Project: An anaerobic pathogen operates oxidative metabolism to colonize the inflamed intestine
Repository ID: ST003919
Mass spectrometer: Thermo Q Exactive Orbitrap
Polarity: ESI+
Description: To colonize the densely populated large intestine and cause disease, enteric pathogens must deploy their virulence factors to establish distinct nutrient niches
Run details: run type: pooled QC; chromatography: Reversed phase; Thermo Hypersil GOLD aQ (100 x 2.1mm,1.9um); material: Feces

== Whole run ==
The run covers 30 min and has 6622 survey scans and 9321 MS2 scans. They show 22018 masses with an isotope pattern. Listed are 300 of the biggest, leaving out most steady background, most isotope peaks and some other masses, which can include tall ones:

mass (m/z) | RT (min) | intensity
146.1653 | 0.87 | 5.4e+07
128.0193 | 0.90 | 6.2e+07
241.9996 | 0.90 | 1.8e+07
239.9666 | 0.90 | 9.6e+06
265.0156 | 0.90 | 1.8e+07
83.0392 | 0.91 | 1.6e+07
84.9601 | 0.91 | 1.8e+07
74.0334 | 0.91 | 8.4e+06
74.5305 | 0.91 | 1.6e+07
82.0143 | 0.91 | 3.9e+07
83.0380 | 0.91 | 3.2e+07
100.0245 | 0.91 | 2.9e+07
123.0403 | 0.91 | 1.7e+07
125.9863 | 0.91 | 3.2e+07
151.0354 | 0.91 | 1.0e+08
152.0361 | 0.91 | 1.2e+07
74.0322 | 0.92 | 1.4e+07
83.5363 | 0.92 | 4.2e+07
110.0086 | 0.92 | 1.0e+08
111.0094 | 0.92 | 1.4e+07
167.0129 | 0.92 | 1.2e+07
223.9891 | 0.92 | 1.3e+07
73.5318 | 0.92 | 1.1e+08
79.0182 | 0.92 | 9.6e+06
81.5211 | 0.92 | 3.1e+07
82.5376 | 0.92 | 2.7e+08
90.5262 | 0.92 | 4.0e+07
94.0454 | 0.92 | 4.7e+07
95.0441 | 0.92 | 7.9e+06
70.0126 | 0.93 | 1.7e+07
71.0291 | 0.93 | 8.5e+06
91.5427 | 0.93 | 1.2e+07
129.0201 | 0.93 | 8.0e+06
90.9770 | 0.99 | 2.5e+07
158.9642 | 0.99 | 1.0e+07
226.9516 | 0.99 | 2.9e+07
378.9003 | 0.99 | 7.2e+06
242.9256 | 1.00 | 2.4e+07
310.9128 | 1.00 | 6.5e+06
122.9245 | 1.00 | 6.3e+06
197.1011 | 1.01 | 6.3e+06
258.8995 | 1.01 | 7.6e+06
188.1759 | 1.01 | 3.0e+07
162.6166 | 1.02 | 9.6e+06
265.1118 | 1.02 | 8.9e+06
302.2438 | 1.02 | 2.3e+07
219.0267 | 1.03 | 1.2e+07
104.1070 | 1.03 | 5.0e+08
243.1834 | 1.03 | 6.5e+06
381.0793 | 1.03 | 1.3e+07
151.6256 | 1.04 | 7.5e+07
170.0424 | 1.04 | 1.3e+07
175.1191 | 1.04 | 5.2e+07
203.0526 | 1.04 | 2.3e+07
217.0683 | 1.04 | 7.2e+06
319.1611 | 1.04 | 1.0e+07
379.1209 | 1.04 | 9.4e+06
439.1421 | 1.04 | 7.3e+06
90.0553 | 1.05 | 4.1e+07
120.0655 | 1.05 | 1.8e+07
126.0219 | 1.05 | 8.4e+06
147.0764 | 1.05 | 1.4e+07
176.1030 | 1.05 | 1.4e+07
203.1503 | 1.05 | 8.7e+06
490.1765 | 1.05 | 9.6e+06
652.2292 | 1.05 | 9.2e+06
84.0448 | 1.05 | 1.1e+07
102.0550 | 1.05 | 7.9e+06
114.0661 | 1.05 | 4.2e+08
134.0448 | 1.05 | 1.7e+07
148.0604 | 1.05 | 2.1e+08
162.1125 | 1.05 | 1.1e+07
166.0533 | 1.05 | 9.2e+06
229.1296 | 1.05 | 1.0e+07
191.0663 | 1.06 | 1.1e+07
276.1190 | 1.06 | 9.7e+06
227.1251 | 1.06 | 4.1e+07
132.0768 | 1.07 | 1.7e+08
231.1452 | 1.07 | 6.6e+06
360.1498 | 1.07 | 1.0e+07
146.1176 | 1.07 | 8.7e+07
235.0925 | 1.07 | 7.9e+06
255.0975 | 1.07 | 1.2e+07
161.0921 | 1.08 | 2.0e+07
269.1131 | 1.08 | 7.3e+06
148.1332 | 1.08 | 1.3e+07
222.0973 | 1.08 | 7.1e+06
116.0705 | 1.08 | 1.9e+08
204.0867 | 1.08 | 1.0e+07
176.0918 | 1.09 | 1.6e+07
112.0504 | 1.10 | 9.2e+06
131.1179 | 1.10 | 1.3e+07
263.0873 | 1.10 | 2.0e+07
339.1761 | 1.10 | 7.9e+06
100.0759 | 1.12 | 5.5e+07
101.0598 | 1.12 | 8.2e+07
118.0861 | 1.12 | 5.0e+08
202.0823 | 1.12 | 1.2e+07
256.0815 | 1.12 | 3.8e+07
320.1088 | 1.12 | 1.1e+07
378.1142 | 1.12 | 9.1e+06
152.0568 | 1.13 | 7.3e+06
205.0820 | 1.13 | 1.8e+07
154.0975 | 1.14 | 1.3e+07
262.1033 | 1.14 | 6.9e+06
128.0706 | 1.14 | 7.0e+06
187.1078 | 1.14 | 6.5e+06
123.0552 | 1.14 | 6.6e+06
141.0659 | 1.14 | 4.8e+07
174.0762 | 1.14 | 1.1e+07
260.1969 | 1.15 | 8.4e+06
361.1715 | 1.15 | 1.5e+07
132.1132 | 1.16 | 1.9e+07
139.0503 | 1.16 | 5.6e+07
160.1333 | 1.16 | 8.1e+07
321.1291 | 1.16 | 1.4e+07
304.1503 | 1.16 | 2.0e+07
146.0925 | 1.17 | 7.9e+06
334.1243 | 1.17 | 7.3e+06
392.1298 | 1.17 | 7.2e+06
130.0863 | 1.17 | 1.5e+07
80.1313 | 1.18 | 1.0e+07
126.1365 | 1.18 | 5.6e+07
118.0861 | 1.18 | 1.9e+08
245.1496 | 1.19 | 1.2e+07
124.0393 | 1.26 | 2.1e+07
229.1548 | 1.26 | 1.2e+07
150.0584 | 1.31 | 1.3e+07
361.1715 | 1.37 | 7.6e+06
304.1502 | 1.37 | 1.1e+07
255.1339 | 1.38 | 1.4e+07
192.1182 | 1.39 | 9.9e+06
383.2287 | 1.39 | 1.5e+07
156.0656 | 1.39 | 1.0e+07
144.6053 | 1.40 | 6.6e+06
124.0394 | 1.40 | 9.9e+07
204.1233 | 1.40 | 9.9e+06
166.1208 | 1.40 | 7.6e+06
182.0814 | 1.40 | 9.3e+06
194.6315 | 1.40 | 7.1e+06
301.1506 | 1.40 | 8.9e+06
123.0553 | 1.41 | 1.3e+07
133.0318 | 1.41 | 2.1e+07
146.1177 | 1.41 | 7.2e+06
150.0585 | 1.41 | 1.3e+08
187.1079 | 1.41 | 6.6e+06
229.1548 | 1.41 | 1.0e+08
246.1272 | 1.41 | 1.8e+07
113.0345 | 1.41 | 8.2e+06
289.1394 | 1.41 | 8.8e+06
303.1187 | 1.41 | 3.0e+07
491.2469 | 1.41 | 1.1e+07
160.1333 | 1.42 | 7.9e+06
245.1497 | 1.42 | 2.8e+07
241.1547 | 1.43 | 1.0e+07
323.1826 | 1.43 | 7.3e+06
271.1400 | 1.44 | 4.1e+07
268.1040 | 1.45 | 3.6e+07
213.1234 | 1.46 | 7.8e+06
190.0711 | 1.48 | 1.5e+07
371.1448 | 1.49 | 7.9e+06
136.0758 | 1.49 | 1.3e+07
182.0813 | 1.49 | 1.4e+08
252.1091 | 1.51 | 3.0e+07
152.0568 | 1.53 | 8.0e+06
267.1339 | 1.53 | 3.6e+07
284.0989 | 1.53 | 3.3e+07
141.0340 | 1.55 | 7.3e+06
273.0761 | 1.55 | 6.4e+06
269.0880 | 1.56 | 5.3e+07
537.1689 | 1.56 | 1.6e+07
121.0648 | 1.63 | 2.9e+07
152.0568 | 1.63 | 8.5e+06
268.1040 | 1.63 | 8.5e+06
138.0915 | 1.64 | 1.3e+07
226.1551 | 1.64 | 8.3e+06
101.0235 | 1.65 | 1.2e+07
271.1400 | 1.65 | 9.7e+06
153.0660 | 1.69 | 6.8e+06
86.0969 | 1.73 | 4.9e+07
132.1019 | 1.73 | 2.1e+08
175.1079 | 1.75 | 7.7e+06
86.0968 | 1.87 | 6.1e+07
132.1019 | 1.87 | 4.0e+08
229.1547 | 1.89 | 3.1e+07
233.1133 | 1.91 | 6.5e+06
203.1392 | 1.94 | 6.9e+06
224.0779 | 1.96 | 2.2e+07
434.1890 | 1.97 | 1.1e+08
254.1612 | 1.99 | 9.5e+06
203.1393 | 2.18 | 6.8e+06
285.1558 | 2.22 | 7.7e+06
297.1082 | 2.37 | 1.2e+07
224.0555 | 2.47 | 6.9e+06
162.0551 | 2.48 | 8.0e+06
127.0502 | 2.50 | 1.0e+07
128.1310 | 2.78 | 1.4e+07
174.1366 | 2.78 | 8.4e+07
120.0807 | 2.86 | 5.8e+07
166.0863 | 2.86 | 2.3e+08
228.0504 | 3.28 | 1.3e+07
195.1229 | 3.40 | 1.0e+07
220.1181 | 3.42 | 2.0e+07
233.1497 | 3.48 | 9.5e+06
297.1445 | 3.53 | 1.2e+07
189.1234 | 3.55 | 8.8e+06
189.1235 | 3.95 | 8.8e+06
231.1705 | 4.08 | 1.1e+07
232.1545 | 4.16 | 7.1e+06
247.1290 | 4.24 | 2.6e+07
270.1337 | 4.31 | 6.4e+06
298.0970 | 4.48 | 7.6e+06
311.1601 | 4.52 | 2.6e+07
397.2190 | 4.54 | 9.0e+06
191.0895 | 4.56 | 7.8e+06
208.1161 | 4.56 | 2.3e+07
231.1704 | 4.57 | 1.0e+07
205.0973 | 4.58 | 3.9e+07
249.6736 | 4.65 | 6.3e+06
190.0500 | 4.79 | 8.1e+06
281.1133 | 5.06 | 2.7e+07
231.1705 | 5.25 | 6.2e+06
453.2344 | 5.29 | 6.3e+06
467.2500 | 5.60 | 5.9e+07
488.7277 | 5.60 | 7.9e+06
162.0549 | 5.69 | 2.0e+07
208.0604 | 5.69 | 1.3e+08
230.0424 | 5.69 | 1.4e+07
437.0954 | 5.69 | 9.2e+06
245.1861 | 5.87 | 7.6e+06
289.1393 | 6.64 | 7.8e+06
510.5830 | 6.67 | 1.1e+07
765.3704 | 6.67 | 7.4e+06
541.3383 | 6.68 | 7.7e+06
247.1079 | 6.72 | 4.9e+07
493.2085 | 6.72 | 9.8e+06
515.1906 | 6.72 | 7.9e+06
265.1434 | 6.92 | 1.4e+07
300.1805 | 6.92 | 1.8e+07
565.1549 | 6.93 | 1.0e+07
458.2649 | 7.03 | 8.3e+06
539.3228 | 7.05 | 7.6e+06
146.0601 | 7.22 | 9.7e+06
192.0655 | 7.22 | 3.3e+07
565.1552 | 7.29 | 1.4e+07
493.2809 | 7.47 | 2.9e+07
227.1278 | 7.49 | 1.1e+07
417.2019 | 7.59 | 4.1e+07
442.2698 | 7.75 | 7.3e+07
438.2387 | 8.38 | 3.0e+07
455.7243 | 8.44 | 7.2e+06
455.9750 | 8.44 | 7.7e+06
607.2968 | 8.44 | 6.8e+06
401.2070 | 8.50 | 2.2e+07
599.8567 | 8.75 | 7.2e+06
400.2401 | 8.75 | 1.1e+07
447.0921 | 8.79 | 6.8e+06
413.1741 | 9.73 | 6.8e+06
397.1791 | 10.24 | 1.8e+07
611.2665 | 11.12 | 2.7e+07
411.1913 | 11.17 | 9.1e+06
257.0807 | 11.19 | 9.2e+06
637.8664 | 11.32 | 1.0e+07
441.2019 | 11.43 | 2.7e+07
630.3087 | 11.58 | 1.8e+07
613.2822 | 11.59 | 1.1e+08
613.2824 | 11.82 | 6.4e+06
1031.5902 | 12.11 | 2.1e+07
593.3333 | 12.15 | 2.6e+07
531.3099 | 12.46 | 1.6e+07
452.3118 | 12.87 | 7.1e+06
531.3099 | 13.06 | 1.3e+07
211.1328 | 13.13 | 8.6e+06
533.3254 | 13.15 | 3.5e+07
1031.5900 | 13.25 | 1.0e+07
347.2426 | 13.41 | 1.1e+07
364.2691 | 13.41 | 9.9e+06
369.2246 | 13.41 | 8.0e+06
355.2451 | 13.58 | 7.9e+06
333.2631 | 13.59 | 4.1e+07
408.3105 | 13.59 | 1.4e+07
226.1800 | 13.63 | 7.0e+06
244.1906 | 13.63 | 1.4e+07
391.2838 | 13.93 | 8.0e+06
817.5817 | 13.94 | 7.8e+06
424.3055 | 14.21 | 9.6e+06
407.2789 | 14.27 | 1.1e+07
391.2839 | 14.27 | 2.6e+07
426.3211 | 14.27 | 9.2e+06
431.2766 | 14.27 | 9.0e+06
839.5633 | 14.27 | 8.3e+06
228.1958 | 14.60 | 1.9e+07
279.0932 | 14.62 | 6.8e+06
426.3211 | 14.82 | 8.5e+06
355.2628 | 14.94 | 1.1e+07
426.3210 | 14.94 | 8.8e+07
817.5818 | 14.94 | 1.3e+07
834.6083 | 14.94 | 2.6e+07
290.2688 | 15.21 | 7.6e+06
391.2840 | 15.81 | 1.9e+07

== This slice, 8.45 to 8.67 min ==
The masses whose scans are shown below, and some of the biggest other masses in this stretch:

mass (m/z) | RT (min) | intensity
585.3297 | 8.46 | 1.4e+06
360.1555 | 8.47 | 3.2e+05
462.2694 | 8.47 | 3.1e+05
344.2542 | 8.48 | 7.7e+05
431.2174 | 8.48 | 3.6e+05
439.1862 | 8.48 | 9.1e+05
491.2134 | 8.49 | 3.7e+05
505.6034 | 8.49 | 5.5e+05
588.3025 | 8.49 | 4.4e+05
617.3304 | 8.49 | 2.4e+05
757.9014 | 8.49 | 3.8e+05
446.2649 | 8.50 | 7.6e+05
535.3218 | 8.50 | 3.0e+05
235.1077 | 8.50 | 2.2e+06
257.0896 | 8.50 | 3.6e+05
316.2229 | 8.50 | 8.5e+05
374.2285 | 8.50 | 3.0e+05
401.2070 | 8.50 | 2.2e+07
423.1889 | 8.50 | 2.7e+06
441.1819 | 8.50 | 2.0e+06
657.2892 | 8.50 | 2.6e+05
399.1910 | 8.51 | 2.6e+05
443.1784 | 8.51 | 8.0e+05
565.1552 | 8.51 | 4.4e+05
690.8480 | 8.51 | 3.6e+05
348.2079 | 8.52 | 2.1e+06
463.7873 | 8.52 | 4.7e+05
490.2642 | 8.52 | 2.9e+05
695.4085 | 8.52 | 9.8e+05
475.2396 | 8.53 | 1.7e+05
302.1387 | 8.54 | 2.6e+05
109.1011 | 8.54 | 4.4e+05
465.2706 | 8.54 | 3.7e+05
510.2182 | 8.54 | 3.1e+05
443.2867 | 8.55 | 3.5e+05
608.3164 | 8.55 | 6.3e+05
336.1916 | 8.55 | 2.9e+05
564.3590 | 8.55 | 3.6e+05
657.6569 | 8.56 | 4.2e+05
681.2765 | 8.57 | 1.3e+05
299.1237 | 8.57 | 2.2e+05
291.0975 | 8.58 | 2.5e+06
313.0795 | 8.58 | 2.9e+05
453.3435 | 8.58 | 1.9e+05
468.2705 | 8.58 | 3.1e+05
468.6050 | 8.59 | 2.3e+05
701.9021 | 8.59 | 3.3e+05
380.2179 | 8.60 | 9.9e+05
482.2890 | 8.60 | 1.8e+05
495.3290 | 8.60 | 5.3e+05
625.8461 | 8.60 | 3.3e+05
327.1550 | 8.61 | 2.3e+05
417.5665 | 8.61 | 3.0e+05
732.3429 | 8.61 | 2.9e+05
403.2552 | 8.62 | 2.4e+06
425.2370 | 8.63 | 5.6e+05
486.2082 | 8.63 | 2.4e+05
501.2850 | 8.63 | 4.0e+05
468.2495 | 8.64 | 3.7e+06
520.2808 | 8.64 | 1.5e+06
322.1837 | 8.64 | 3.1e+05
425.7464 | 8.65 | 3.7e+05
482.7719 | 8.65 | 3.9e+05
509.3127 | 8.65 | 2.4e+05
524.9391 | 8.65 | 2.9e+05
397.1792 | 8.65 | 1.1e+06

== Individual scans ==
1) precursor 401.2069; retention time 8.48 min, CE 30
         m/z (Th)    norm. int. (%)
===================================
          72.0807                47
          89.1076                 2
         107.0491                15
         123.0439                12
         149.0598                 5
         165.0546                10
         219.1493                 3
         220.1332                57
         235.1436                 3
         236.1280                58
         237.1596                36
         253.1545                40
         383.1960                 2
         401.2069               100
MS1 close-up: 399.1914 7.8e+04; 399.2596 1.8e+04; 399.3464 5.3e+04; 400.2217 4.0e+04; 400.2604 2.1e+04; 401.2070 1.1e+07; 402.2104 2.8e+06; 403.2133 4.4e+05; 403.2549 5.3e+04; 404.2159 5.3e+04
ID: Ion formula C22H29N2O5+; adduct and structure open.
Annotated peaks:
- 401.2069 = C22H29N2O5+ precursor
- 253.1545 = C13H21N2O3+
- 237.1596 = C13H21N2O2+
- 236.1280 = C13H18NO3+
- 235.1436 = C13H19N2O2+
- 220.1332 = C13H18NO2+
- 219.1493 = C13H19N2O+
- 165.0546 = C9H9O3+
- 149.0598 = C9H9O2+
- 123.0439 = C7H7O2+
- 107.0491 = C7H7O+
- 72.0807 = C4H10N+

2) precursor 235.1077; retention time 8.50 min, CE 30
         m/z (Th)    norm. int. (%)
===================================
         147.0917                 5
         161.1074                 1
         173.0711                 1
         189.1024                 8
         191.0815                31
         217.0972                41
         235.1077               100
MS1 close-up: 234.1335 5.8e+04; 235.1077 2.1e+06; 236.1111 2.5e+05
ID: Ion formula C12H15N2O3+; adduct and structure open.
Annotated peaks:
- 235.1077 = C12H15N2O3+ precursor
- 217.0972 = C12H13N2O2+ (H2O lost)
- 191.0815 = C10H11N2O2+ (C2H4O lost)
- 189.1024 = C11H13N2O+ (CH2O2 lost)
- 147.0917 = C9H11N2+ (C3H4O3 lost)

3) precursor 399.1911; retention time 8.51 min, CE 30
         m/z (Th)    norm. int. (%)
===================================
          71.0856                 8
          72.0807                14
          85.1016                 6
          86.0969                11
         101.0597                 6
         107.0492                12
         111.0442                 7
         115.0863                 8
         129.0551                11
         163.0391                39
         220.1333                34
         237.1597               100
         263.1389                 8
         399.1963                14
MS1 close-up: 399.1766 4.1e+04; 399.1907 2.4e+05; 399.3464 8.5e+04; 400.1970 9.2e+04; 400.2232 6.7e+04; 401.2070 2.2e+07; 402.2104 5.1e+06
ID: Likely formula C22H26N2O5 ([M+H]+, ion C22H27N2O5+).
Structure candidates for C22H26N2O5 [M+H]+, most likely first:
- O=C(C=Cc1ccc(O)c(O)c1)NCCCCNC(=O)CCc1ccc(O)cc1 (in silico), p=0.22
- none of these, p=0.78
Annotated peaks:
- 399.1963 = C22H27N2O5+ precursor
- 263.1389 = C14H19N2O3+
- 237.1597 = C13H21N2O2+
- 220.1333 = C13H18NO2+
- 163.0391 = C9H7O3+
- 129.0551 = C6H9O3+
- 115.0863 = C5H11N2O+
- 111.0442 = C6H7O2+
- 107.0492 = C7H7O+
- 101.0597 = C5H9O2+
- 86.0969 = C5H12N+
- 85.1016 = C6H13+
- 72.0807 = C4H10N+
- 71.0856 = C5H11+

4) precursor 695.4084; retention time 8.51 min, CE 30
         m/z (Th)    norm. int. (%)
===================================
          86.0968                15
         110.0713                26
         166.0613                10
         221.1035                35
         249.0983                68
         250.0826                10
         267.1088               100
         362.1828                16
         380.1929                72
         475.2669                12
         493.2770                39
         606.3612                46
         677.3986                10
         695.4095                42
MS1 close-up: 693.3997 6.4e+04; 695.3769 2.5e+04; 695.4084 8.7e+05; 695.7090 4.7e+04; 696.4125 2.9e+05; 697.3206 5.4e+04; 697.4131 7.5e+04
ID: Likely formula C32H54N8O9 ([M+H]+, ion C32H55N8O9+).
Annotated peaks:
- 695.4095 = C32H55N8O9+ precursor
- 677.3986 = C32H53N8O8+ (H2O lost)
- 606.3612 = C29H48N7O7+ (C3H7NO2 lost)
- 493.2770 = C23H37N6O6+
- 362.1828 = C17H24N5O4+
- 267.1088 = C11H15N4O4+
- 250.0826 = C11H12N3O4+
- 249.0983 = C11H13N4O3+
- 221.1035 = C10H13N4O2+
- 166.0613 = C7H8N3O2+
- 110.0713 = C5H8N3+
- 86.0968 = C5H12N+

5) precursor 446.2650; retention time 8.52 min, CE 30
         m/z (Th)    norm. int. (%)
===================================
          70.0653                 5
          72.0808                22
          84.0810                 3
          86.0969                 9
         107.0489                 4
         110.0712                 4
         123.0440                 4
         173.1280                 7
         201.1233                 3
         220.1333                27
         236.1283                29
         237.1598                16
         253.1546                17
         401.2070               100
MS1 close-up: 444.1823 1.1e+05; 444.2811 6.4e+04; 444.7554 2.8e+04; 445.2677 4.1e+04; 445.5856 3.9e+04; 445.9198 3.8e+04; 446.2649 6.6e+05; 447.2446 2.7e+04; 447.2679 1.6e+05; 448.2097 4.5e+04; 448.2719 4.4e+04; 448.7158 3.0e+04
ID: Best ion formula, uncertain: C24H36N3O5+.
Annotated peaks:
- 401.2070 = C22H29N2O5+ (C2H7N lost)
- 253.1546 = C13H21N2O3+
- 237.1598 = C13H21N2O2+
- 236.1283 = C13H18NO3+
- 220.1333 = C13H18NO2+
- 173.1280 = C8H17N2O2+
- 110.0712 = C5H8N3+
- 107.0489 = C7H7O+
- 86.0969 = C5H12N+
- 72.0808 = C4H10N+
- 70.0653 = C4H8N+

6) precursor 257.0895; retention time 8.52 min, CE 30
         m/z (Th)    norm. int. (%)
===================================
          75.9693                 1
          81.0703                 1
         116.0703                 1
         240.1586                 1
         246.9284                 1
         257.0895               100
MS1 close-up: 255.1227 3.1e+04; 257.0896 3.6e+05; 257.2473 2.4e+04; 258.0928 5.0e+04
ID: Tentatively 4-(2-hydroxyethyl)-6,7-dimethyl-1H-quinoxaline-2,3-dione, Cc1cc2[nH]c(=O)c(=O)n(CCO)c2cc1C (C12H14N2O3, [M+Na]+). Another ion of the same compound would help confirm this.
Annotated peaks:
- 257.0895 = C12H14N2NaO3+ precursor
- 116.0703 = C5H10NO2+
- 81.0703 = C6H9+

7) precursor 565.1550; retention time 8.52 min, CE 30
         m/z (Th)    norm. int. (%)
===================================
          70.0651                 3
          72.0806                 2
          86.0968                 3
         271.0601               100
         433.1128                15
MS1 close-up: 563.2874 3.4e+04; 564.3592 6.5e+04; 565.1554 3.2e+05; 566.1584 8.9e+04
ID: Likely formula C26H28O14 ([M+H]+, ion C26H29O14+).
Structure candidates for C26H28O14 [M+H]+, most likely first:
- Apiin, O=c1cc(-c2ccc(O)cc2)oc2cc(OC3OC(CO)C(O)C(O)C3OC3OCC(O)(CO)C3O)cc(O)c12, p=0.12
- Ambocin, O=c1c(-c2ccc(O)cc2)coc2cc(OC3OC(COC4OCC(O)(CO)C4O)C(O)C(O)C3O)cc(O)c12, p=0.04
- none of these, p=0.84
Annotated peaks:
- 433.1128 = C21H21O10+
- 271.0601 = C15H11O5+

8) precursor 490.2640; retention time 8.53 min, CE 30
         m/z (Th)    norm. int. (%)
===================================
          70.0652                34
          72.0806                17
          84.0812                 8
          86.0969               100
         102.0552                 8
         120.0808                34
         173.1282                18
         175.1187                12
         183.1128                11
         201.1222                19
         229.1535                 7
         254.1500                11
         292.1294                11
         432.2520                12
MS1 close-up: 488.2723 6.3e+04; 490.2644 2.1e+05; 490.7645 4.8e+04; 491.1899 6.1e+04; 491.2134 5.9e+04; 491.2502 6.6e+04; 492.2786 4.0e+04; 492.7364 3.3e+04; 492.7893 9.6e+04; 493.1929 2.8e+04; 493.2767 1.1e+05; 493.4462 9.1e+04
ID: Small ions: 173.1282 C8H17N2O2+, 120.0808 C8H10N+, 102.0552 C4H8NO2+, 86.0969 C5H12N+, 84.0812 C5H10N+, 72.0806 C4H10N+, 70.0652 C4H8N+.

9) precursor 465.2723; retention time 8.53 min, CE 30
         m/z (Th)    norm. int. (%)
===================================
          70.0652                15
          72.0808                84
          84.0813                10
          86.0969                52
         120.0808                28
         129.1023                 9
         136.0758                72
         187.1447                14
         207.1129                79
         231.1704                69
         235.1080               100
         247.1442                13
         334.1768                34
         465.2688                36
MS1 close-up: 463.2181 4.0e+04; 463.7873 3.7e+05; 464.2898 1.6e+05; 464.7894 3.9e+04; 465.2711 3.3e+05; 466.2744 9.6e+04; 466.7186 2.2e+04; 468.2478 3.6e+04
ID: Likely formula C23H36N4O6 ([M+H]+, ion C23H37N4O6+).
Annotated peaks:
- 465.2688 = C23H37N4O6+ precursor
- 334.1768 = C17H24N3O4+
- 247.1442 = C14H19N2O2+
- 235.1080 = C12H15N2O3+
- 231.1704 = C11H23N2O3+
- 207.1129 = C11H15N2O2+
- 187.1447 = C9H19N2O2+
- 136.0758 = C8H10NO+
- 129.1023 = C6H13N2O+
- 120.0808 = C8H10N+
- 86.0969 = C5H12N+
- 84.0813 = C5H10N+
- 72.0808 = C4H10N+
- 70.0652 = C4H8N+

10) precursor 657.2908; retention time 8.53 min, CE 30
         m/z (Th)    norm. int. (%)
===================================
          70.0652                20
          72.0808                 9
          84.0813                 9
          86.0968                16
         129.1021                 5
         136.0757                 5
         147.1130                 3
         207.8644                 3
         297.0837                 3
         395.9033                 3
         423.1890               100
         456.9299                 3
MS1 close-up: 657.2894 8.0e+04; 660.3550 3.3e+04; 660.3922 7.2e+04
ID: Small ions: 129.1021 C6H13N2O+, 86.0968 C5H12N+, 84.0813 C5H10N+, 72.0808 C4H10N+, 70.0652 C4H8N+.

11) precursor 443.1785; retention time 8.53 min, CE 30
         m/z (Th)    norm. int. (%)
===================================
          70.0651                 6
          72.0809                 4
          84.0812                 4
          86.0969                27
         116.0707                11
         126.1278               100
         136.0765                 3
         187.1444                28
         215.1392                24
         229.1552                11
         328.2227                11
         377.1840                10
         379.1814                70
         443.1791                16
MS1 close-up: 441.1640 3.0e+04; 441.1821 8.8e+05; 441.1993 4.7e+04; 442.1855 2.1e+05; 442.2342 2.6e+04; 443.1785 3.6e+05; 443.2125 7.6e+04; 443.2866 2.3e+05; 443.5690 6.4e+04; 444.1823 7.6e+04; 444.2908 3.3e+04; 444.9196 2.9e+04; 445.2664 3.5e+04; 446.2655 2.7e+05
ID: Small ions: 126.1278 C8H16N+, 116.0707 C5H10NO2+, 86.0969 C5H12N+, 70.0651 C4H8N+. Candidate ion formulas, none certain: C19H31N4O4S2+, score 0.12. The spectrum may be mixed.

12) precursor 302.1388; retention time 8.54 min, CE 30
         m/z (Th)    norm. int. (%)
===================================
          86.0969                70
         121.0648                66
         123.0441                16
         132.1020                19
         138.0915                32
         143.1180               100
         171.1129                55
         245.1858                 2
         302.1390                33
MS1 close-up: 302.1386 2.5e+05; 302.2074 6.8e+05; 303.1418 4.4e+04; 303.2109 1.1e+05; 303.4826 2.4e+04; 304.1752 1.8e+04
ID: Best ion formula, uncertain: C17H20NO4+. The spectrum may be mixed.
Annotated peaks:
- 302.1390 = C17H20NO4+ precursor
- 138.0915 = C8H12NO+
- 132.1020 = C6H14NO2+
- 123.0441 = C7H7O2+
- 121.0648 = C8H9O+
- 86.0969 = C5H12N+

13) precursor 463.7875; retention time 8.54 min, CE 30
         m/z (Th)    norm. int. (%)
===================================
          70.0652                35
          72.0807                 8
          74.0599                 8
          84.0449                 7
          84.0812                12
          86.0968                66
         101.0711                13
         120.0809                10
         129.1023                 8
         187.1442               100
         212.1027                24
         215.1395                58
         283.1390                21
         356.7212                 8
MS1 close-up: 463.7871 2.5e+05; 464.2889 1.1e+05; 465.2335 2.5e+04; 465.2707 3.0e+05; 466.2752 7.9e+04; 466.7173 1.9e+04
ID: Small ions: 129.1023 C6H13N2O+, 120.0809 C8H10N+, 101.0711 C4H9N2O+, 86.0968 C5H12N+, 84.0812 C5H10N+, 84.0449 C4H6NO+, 74.0599 C3H8NO+, 72.0807 C4H10N+, 70.0652 C4H8N+.

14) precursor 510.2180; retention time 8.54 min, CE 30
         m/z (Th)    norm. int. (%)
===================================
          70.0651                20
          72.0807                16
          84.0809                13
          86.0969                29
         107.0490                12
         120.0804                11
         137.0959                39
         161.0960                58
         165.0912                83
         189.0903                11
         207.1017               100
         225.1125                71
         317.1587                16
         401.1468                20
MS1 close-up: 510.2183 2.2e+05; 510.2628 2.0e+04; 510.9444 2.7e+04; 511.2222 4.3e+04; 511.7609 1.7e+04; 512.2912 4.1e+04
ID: Ion formula C21H36NO13+; adduct and structure open.
Annotated peaks:
- 317.1587 = C15H25O7+
- 225.1125 = C12H17O4+
- 207.1017 = C12H15O3+
- 189.0903 = C12H13O2+
- 165.0912 = C10H13O2+
- 161.0960 = C11H13O+
- 137.0959 = C9H13O+
- 107.0490 = C7H7O+

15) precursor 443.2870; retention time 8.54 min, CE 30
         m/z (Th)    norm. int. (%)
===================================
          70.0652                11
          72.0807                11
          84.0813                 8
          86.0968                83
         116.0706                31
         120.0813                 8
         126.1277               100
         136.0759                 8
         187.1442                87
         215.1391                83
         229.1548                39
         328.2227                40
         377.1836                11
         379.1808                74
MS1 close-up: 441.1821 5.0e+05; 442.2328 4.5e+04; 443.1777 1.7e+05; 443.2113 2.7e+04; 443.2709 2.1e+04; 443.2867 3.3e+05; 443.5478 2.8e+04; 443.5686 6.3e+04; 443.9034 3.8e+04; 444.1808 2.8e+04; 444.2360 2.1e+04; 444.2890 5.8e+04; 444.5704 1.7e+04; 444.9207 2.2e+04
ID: Likely formula C21H38N4O6 ([M+H]+, ion C21H39N4O6+).
Structure candidates for C21H38N4O6 [M+H]+, most likely first:
- CCC(C)C(NC(=O)C(N)C(C)O)C(=O)NC(C(=O)N1CCCC1C(=O)O)C(C)CC (in silico), p=0.07
- CCC(C)C(NC(=O)C(N)C(C)O)C(=O)NC(CC(C)C)C(=O)N1CCCC1C(=O)O (in silico), p=0.04
- none of these, p=0.89
Annotated peaks:
- 328.2227 = C16H30N3O4+
- 229.1548 = C11H21N2O3+
- 215.1391 = C10H19N2O3+
- 187.1442 = C9H19N2O2+
- 136.0759 = C8H10NO+
- 126.1277 = C8H16N+
- 120.0813 = C8H10N+
- 116.0706 = C5H10NO2+
- 86.0968 = C5H12N+
- 84.0813 = C5H10N+
- 72.0807 = C4H10N+
- 70.0652 = C4H8N+

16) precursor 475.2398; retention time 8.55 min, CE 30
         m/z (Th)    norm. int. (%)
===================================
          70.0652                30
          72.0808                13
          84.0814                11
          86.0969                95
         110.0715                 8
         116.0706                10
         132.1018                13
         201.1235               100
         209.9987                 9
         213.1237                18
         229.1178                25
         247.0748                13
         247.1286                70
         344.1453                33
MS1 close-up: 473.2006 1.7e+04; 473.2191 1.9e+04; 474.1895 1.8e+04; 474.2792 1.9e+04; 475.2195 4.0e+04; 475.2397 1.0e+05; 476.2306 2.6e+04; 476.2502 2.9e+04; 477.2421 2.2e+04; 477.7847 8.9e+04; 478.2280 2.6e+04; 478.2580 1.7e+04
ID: Likely formula C20H34N4O9 ([M+H]+, ion C20H35N4O9+). Class: Polypeptides.
Annotated peaks:
- 344.1453 = C14H22N3O7+
- 247.1286 = C10H19N2O5+
- 247.0748 = C17H11O2+
- 229.1178 = C10H17N2O4+
- 213.1237 = C10H17N2O3+
- 209.9987 = C3H4N3O8+
- 201.1235 = C9H17N2O3+
- 132.1018 = C6H14NO2+
- 116.0706 = C5H10NO2+
- 110.0715 = C5H8N3+
- 86.0969 = C5H12N+
- 84.0814 = C5H10N+
- 72.0808 = C4H10N+
- 70.0652 = C4H8N+

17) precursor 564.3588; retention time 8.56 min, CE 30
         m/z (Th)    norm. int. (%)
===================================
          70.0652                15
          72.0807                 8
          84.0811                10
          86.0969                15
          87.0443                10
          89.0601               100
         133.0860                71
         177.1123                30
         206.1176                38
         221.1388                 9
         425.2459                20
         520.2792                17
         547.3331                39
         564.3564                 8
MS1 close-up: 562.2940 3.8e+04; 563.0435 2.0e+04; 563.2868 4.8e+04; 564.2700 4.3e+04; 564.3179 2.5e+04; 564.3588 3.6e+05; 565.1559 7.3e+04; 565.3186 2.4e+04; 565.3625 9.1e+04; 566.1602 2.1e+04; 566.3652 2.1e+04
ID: Ion formula C24H54NO13+; adduct and structure open. Class: Organooxygen compounds.
Annotated peaks:
- 564.3564 = C24H54NO13+ precursor
- 547.3331 = C24H51O13+ (NH3 lost)
- 221.1388 = C10H21O5+
- 206.1176 = C12H16NO2+
- 177.1123 = C8H17O4+
- 133.0860 = C6H13O3+
- 89.0601 = C4H9O2+
- 87.0443 = C4H7O2+

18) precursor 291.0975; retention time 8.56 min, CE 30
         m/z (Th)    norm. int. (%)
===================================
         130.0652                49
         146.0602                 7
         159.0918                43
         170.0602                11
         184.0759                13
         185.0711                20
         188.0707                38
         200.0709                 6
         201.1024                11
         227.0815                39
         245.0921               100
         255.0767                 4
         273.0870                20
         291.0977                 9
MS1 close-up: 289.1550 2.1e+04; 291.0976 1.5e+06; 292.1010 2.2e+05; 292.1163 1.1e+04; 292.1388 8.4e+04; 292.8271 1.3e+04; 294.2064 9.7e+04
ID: Tentatively Malonyltryptophan, O=C(O)CC(=O)NC(Cc1c[nH]c2ccccc12)C(=O)O (C14H14N2O5, [M+H]+). Class: Carboxylic acids and derivatives.
Structure candidates for C14H14N2O5 [M+H]+, most likely first:
- Malonyltryptophan, O=C(O)CC(=O)NC(Cc1c[nH]c2ccccc12)C(=O)O, p=0.68
- none of these, p=0.32
Annotated peaks:
- 291.0977 = C14H15N2O5+ precursor
- 273.0870 = C14H13N2O4+ (H2O lost)
- 255.0767 = C14H11N2O3+ (2 H2O lost)
- 245.0921 = C13H13N2O3+ (CH2O2 lost)
- 227.0815 = C13H11N2O2+ (CH2O2 + H2O lost)
- 201.1024 = C12H13N2O+ (C2H2O4 lost)
- 200.0709 = C12H10NO2+ (C2H5NO3 lost)
- 188.0707 = C11H10NO2+
- 185.0711 = C11H9N2O+
- 184.0759 = C12H10NO+
- 170.0602 = C11H8NO+
- 159.0918 = C10H11N2+
- 146.0602 = C9H8NO+
- 130.0652 = C9H8N+

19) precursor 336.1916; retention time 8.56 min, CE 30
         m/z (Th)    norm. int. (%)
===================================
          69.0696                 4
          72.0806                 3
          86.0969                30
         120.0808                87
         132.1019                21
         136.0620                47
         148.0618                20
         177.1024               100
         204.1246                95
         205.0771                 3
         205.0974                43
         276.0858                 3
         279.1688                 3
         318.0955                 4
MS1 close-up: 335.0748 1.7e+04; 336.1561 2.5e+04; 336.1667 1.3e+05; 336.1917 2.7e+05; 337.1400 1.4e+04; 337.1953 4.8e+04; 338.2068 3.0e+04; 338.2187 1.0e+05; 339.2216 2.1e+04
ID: [M+H]+ of C17H25N3O4; a weak lead is Gly-Leu-Phe, CC(C)CC(NC(=O)CN)C(=O)NC(Cc1ccccc1)C(=O)O or something close to it.
Annotated peaks:
- 205.0974 = C11H13N2O2+
- 177.1024 = C10H13N2O+
- 132.1019 = C6H14NO2+
- 120.0808 = C8H10N+
- 86.0969 = C5H12N+
- 69.0696 = C5H9+

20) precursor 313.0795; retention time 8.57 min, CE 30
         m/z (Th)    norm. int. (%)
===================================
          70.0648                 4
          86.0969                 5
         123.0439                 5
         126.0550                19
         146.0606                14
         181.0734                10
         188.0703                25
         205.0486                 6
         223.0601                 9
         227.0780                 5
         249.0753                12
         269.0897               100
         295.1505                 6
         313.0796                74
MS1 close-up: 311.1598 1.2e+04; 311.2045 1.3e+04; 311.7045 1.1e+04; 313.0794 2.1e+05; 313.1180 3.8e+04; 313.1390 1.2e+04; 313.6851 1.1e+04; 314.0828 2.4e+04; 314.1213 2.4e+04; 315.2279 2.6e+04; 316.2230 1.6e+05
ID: Elutes with scan 18, and the two masses fit one molecule, C14H14N2O5, as [M+H]+ there and [M+Na]+ here. [M+Na]+ of C14H14N2O5; probably Malonyltryptophan, O=C(O)CC(=O)NC(Cc1c[nH]c2ccccc12)C(=O)O or a near isomer.
Structure candidates for C14H14N2O5 [M+Na]+, most likely first:
- Malonyltryptophan, O=C(O)CC(=O)NC(Cc1c[nH]c2ccccc12)C(=O)O, p=0.16
- none of these, p=0.84
Annotated peaks:
- 313.0796 = C14H14N2NaO5+ precursor
- 269.0897 = C13H14N2NaO3+ (CO2 lost)
- 249.0753 = C13H13O5+ (CHN2Na lost)
- 223.0601 = C11H11O5+ (C3H3N2Na lost)
- 188.0703 = C11H10NO2+
- 181.0734 = C10H10N2Na+
- 146.0606 = C9H8NO+
- 126.0550 = C6H8NO2+
- 123.0439 = C7H7O2+
- 70.0648 = C4H8N+

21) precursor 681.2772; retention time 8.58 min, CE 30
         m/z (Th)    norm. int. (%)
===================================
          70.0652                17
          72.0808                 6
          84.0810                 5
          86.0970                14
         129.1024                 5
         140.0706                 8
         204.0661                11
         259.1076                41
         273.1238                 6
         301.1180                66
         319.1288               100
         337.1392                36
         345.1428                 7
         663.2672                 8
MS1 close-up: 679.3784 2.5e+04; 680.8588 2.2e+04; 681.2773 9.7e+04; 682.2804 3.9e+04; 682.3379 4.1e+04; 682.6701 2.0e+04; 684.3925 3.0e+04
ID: Small ions: 140.0706 C7H10NO2+, 129.1024 C6H13N2O+, 86.0970 C5H12N+, 72.0808 C4H10N+, 70.0652 C4H8N+. Candidate ion formulas, none certain: C34H41N4O11+, score 0.31.

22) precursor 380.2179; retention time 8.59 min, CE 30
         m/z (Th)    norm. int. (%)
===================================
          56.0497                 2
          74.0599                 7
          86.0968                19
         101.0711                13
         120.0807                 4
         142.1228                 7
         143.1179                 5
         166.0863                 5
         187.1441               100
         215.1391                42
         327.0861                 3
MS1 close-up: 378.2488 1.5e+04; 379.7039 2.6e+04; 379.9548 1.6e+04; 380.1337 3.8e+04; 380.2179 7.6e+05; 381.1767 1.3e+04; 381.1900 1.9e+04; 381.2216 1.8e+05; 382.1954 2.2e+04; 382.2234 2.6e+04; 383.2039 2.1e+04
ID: Likely formula C19H29N3O5 ([M+H]+, ion C19H30N3O5+). Class: Polypeptides.
Structure candidates for C19H29N3O5 [M+H]+, most likely first:
- Thr-Ile-Phe, CCC(C)C(NC(=O)C(N)C(C)O)C(=O)NC(Cc1ccccc1)C(=O)O, p=0.44
- Thr-Leu-Phe, CC(C)CC(NC(=O)C(N)C(C)O)C(=O)NC(Cc1ccccc1)C(=O)O, p=0.07
- none of these, p=0.49
Annotated peaks:
- 215.1391 = C10H19N2O3+
- 187.1441 = C9H19N2O2+
- 166.0863 = C9H12NO2+
- 143.1179 = C7H15N2O+
- 142.1228 = C8H16NO+
- 101.0711 = C4H9N2O+
- 86.0968 = C5H12N+
- 74.0599 = C3H8NO+

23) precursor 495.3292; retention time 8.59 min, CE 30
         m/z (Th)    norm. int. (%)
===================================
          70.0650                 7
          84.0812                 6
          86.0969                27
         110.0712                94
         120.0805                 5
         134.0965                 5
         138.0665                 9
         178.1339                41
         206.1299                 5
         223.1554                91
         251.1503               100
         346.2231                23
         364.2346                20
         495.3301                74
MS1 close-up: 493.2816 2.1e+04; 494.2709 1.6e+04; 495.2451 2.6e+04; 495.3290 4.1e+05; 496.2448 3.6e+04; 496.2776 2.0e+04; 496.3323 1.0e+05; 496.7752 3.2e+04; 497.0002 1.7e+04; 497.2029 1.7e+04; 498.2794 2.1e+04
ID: Likely formula C24H42N6O5 ([M+H]+, ion C24H43N6O5+).
Annotated peaks:
- 495.3301 = C24H43N6O5+ precursor
- 364.2346 = C18H30N5O3+
- 346.2231 = C18H28N5O2+
- 251.1503 = C12H19N4O2+
- 223.1554 = C11H19N4O+
- 178.1339 = C10H16N3+
- 138.0665 = C6H8N3O+
- 134.0965 = C9H12N+
- 120.0805 = C8H10N+
- 110.0712 = C5H8N3+
- 86.0969 = C5H12N+
- 84.0812 = C5H10N+
- 70.0650 = C4H8N+

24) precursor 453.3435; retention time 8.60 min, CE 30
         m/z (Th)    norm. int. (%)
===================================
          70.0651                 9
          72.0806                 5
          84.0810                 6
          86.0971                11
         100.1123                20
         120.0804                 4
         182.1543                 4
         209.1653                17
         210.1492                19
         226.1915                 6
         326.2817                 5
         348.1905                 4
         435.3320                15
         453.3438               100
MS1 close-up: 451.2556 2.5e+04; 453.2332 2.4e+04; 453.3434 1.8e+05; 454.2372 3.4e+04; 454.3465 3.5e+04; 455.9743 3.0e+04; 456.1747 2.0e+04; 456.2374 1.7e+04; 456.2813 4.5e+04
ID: Ion formula C24H45N4O4+; adduct and structure open.
Annotated peaks:
- 453.3438 = C24H45N4O4+ precursor
- 435.3320 = C24H43N4O3+ (H2O lost)
- 226.1915 = C12H24N3O+
- 210.1492 = C12H20NO2+
- 209.1653 = C12H21N2O+
- 182.1543 = C11H20NO+
- 120.0804 = C8H10N+
- 100.1123 = C6H14N+
- 86.0971 = C5H12N+
- 84.0810 = C5H10N+
- 72.0806 = C4H10N+
- 70.0651 = C4H8N+

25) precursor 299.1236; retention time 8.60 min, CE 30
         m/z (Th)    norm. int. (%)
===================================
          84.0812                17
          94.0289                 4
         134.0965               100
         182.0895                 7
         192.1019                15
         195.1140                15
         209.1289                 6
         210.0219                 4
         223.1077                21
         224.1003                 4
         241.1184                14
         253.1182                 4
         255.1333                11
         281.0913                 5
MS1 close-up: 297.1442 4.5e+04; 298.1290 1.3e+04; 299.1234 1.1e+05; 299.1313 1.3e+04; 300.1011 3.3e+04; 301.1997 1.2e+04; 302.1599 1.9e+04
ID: Ion C13H19N2O6+; neutral C13H18N2O6, RDBE 6; structure open.
Annotated peaks:
- 255.1333 = C12H19N2O4+ (CO2 lost)
- 241.1184 = C11H17N2O4+ (C2H2O2 lost)
- 223.1077 = C11H15N2O3+ (C2H4O3 lost)
- 209.1289 = C11H17N2O2+ (C2H2O4 lost)
- 192.1019 = C11H14NO2+
- 134.0965 = C9H12N+
- 94.0289 = C5H4NO+
- 84.0812 = C5H10N+

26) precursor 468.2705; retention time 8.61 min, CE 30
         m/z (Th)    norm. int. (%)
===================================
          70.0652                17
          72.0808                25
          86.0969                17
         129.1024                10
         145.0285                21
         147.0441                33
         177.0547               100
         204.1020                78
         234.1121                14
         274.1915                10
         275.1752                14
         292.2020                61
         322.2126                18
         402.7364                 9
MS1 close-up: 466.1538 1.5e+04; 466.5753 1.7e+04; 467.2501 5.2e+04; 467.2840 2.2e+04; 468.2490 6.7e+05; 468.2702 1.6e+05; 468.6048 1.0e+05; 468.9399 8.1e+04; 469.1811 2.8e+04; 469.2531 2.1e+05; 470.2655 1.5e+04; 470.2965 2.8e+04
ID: Candidate ion formulas, none certain: C23H38N3O7+, score 0.57. If right, neutral C23H37N3O7, [M+H]+. Assuming C23H38N3O7+: peaks explained: 322.2126 C17H28N3O3+, 292.2020 C16H26N3O2+, 275.1752 C16H23N2O2+, 274.1915 C16H24N3O+, 234.1121 C13H16NO3+, 204.1020 C12H14NO2+, 177.0547 C10H9O3+, 147.0441 C9H7O2+, 145.0285 C9H5O2+, 129.1024 C6H13N2O+, 86.0969 C5H12N+, 72.0808 C4H10N+, 70.0652 C4H8N+. The spectrum may be mixed.

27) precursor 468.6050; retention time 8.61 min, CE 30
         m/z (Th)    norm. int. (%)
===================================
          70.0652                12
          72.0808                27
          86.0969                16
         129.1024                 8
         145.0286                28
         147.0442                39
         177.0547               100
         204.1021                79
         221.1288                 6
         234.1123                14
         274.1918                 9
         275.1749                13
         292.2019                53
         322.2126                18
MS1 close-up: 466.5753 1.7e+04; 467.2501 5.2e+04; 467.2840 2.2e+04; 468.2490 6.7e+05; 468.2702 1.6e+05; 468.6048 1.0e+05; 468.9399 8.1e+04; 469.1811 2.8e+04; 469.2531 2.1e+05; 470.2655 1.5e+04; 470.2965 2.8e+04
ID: Small ions: 129.1024 C6H13N2O+, 86.0969 C5H12N+, 72.0808 C4H10N+, 70.0652 C4H8N+. The spectrum may be mixed.

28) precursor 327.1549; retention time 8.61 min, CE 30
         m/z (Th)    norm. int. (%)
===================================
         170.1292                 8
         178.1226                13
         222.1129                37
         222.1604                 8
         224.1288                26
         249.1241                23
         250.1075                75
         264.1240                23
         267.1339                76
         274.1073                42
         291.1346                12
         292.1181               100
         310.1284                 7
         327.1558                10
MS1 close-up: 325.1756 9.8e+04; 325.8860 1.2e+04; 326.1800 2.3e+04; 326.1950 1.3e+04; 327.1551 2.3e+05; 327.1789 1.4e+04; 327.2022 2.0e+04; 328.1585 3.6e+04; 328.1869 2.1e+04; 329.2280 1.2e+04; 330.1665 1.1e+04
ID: Best ion formula, uncertain: C15H23N2O6+.
Annotated peaks:
- 327.1558 = C15H23N2O6+ precursor
- 310.1284 = C15H20NO6+ (NH3 lost)
- 292.1181 = C15H18NO5+ (H2O + NH3 lost)
- 291.1346 = C15H19N2O4+ (2 H2O lost)
- 274.1073 = C15H16NO4+ (2 H2O + NH3 lost)
- 267.1339 = C13H19N2O4+ (C2H4O2 lost)
- 264.1240 = C14H18NO4+ (CH5NO2 lost)
- 250.1075 = C13H16NO4+ (C2H7NO2 lost)
- 249.1241 = C13H17N2O3+ (C2H6O3 lost)
- 224.1288 = C12H18NO3+
- 222.1129 = C12H16NO3+
- 178.1226 = C11H16NO+

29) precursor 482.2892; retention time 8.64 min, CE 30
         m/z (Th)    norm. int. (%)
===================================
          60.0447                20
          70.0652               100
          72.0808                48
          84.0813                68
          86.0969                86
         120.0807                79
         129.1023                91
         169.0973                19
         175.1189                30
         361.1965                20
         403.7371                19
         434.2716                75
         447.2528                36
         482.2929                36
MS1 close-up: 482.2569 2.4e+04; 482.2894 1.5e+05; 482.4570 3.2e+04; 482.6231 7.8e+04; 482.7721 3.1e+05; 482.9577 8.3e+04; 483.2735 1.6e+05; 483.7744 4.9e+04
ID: Mass differences fit H2O + NH3 to 447.2528. Small ions: 169.0973 C8H13N2O2+, 129.1023 C6H13N2O+, 120.0807 C8H10N+, 86.0969 C5H12N+, 84.0813 C5H10N+, 72.0808 C4H10N+, 70.0652 C4H8N+, 60.0447 C2H6NO+. The spectrum may be mixed.

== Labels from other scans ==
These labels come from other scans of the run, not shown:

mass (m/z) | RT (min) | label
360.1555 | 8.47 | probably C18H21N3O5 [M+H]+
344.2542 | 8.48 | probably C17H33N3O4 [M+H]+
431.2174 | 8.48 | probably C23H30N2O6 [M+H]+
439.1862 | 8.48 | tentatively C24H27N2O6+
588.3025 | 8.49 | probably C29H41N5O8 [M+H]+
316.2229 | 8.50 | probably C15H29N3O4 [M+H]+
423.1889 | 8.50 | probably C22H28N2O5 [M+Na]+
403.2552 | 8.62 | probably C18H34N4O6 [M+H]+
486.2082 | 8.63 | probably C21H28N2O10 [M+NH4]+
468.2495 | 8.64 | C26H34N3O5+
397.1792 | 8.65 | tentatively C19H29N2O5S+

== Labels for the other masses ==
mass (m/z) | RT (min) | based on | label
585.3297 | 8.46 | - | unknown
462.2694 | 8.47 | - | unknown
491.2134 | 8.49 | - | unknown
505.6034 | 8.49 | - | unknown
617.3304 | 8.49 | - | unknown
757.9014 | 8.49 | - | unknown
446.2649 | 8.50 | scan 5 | tentatively C24H36N3O5+
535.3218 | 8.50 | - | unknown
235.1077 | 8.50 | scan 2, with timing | probably [M+H]+ of the molecule that gives 257.0896 (C12H14N2O3)
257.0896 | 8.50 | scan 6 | tentatively 4-(2-hydroxyethyl)-6,7-dimethyl-1H-quinoxaline-2,3-dione, C12H14N2O3 [M+Na]+
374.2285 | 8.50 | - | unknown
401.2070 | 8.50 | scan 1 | C22H29N2O5+
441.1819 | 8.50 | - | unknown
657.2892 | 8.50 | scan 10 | unknown
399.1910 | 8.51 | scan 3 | probably C22H26N2O5 [M+H]+
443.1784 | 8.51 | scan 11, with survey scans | probably an isotope peak of 441.1819
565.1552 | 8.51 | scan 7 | probably C26H28O14 [M+H]+
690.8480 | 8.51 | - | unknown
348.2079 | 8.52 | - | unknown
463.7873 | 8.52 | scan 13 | unknown
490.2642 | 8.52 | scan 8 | unknown
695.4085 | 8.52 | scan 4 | probably C32H54N8O9 [M+H]+
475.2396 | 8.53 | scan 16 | probably C20H34N4O9 [M+H]+
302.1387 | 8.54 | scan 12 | tentatively C17H20NO4+ (the spectrum may be mixed)
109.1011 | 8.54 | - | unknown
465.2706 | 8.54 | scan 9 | probably C23H36N4O6 [M+H]+
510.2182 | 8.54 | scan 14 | C21H36NO13+
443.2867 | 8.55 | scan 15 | probably C21H38N4O6 [M+H]+
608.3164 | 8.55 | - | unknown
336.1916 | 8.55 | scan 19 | tentatively Gly-Leu-Phe or an isomer, C17H25N3O4 [M+H]+
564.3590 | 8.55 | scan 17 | C24H54NO13+
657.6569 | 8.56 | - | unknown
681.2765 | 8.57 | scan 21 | unknown
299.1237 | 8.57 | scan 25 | C13H19N2O6+
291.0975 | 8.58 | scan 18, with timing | probably [M+H]+ of the molecule that gives 313.0795 (likely Malonyltryptophan or an isomer)
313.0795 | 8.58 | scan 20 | likely Malonyltryptophan or an isomer, C14H14N2O5 [M+Na]+
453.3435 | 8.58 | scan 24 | C24H45N4O4+
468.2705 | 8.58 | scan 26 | unknown
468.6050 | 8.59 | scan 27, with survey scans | probably an isotope peak of 468.2705
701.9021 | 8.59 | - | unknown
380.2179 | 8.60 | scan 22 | probably C19H29N3O5 [M+H]+
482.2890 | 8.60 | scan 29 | unknown
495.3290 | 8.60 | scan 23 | probably C24H42N6O5 [M+H]+
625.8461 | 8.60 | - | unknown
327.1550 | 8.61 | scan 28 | tentatively C15H23N2O6+
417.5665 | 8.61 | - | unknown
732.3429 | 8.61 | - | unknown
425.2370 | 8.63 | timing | probably [M+Na]+ of the molecule that gives 403.2552 (C18H34N4O6)
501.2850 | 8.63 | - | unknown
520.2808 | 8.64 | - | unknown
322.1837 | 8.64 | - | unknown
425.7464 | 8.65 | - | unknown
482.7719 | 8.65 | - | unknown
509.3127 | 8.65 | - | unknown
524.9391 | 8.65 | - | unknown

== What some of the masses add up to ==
- At 8.50 min, 2 masses probably come from one molecule, tentatively 4-(2-hydroxyethyl)-6,7-dimethyl-1H-quinoxaline-2,3-dione (C12H14N2O3): 257.0896 [M+Na]+ and 235.1077 [M+H]+.
- At 8.58 min, 2 masses probably come from one molecule, likely Malonyltryptophan or an isomer (C14H14N2O5): 313.0795 [M+Na]+ and 291.0975 [M+H]+.
- At 8.62 min, 2 masses probably come from one molecule, C18H34N4O6: 403.2552 [M+H]+ and 425.2370 [M+Na]+.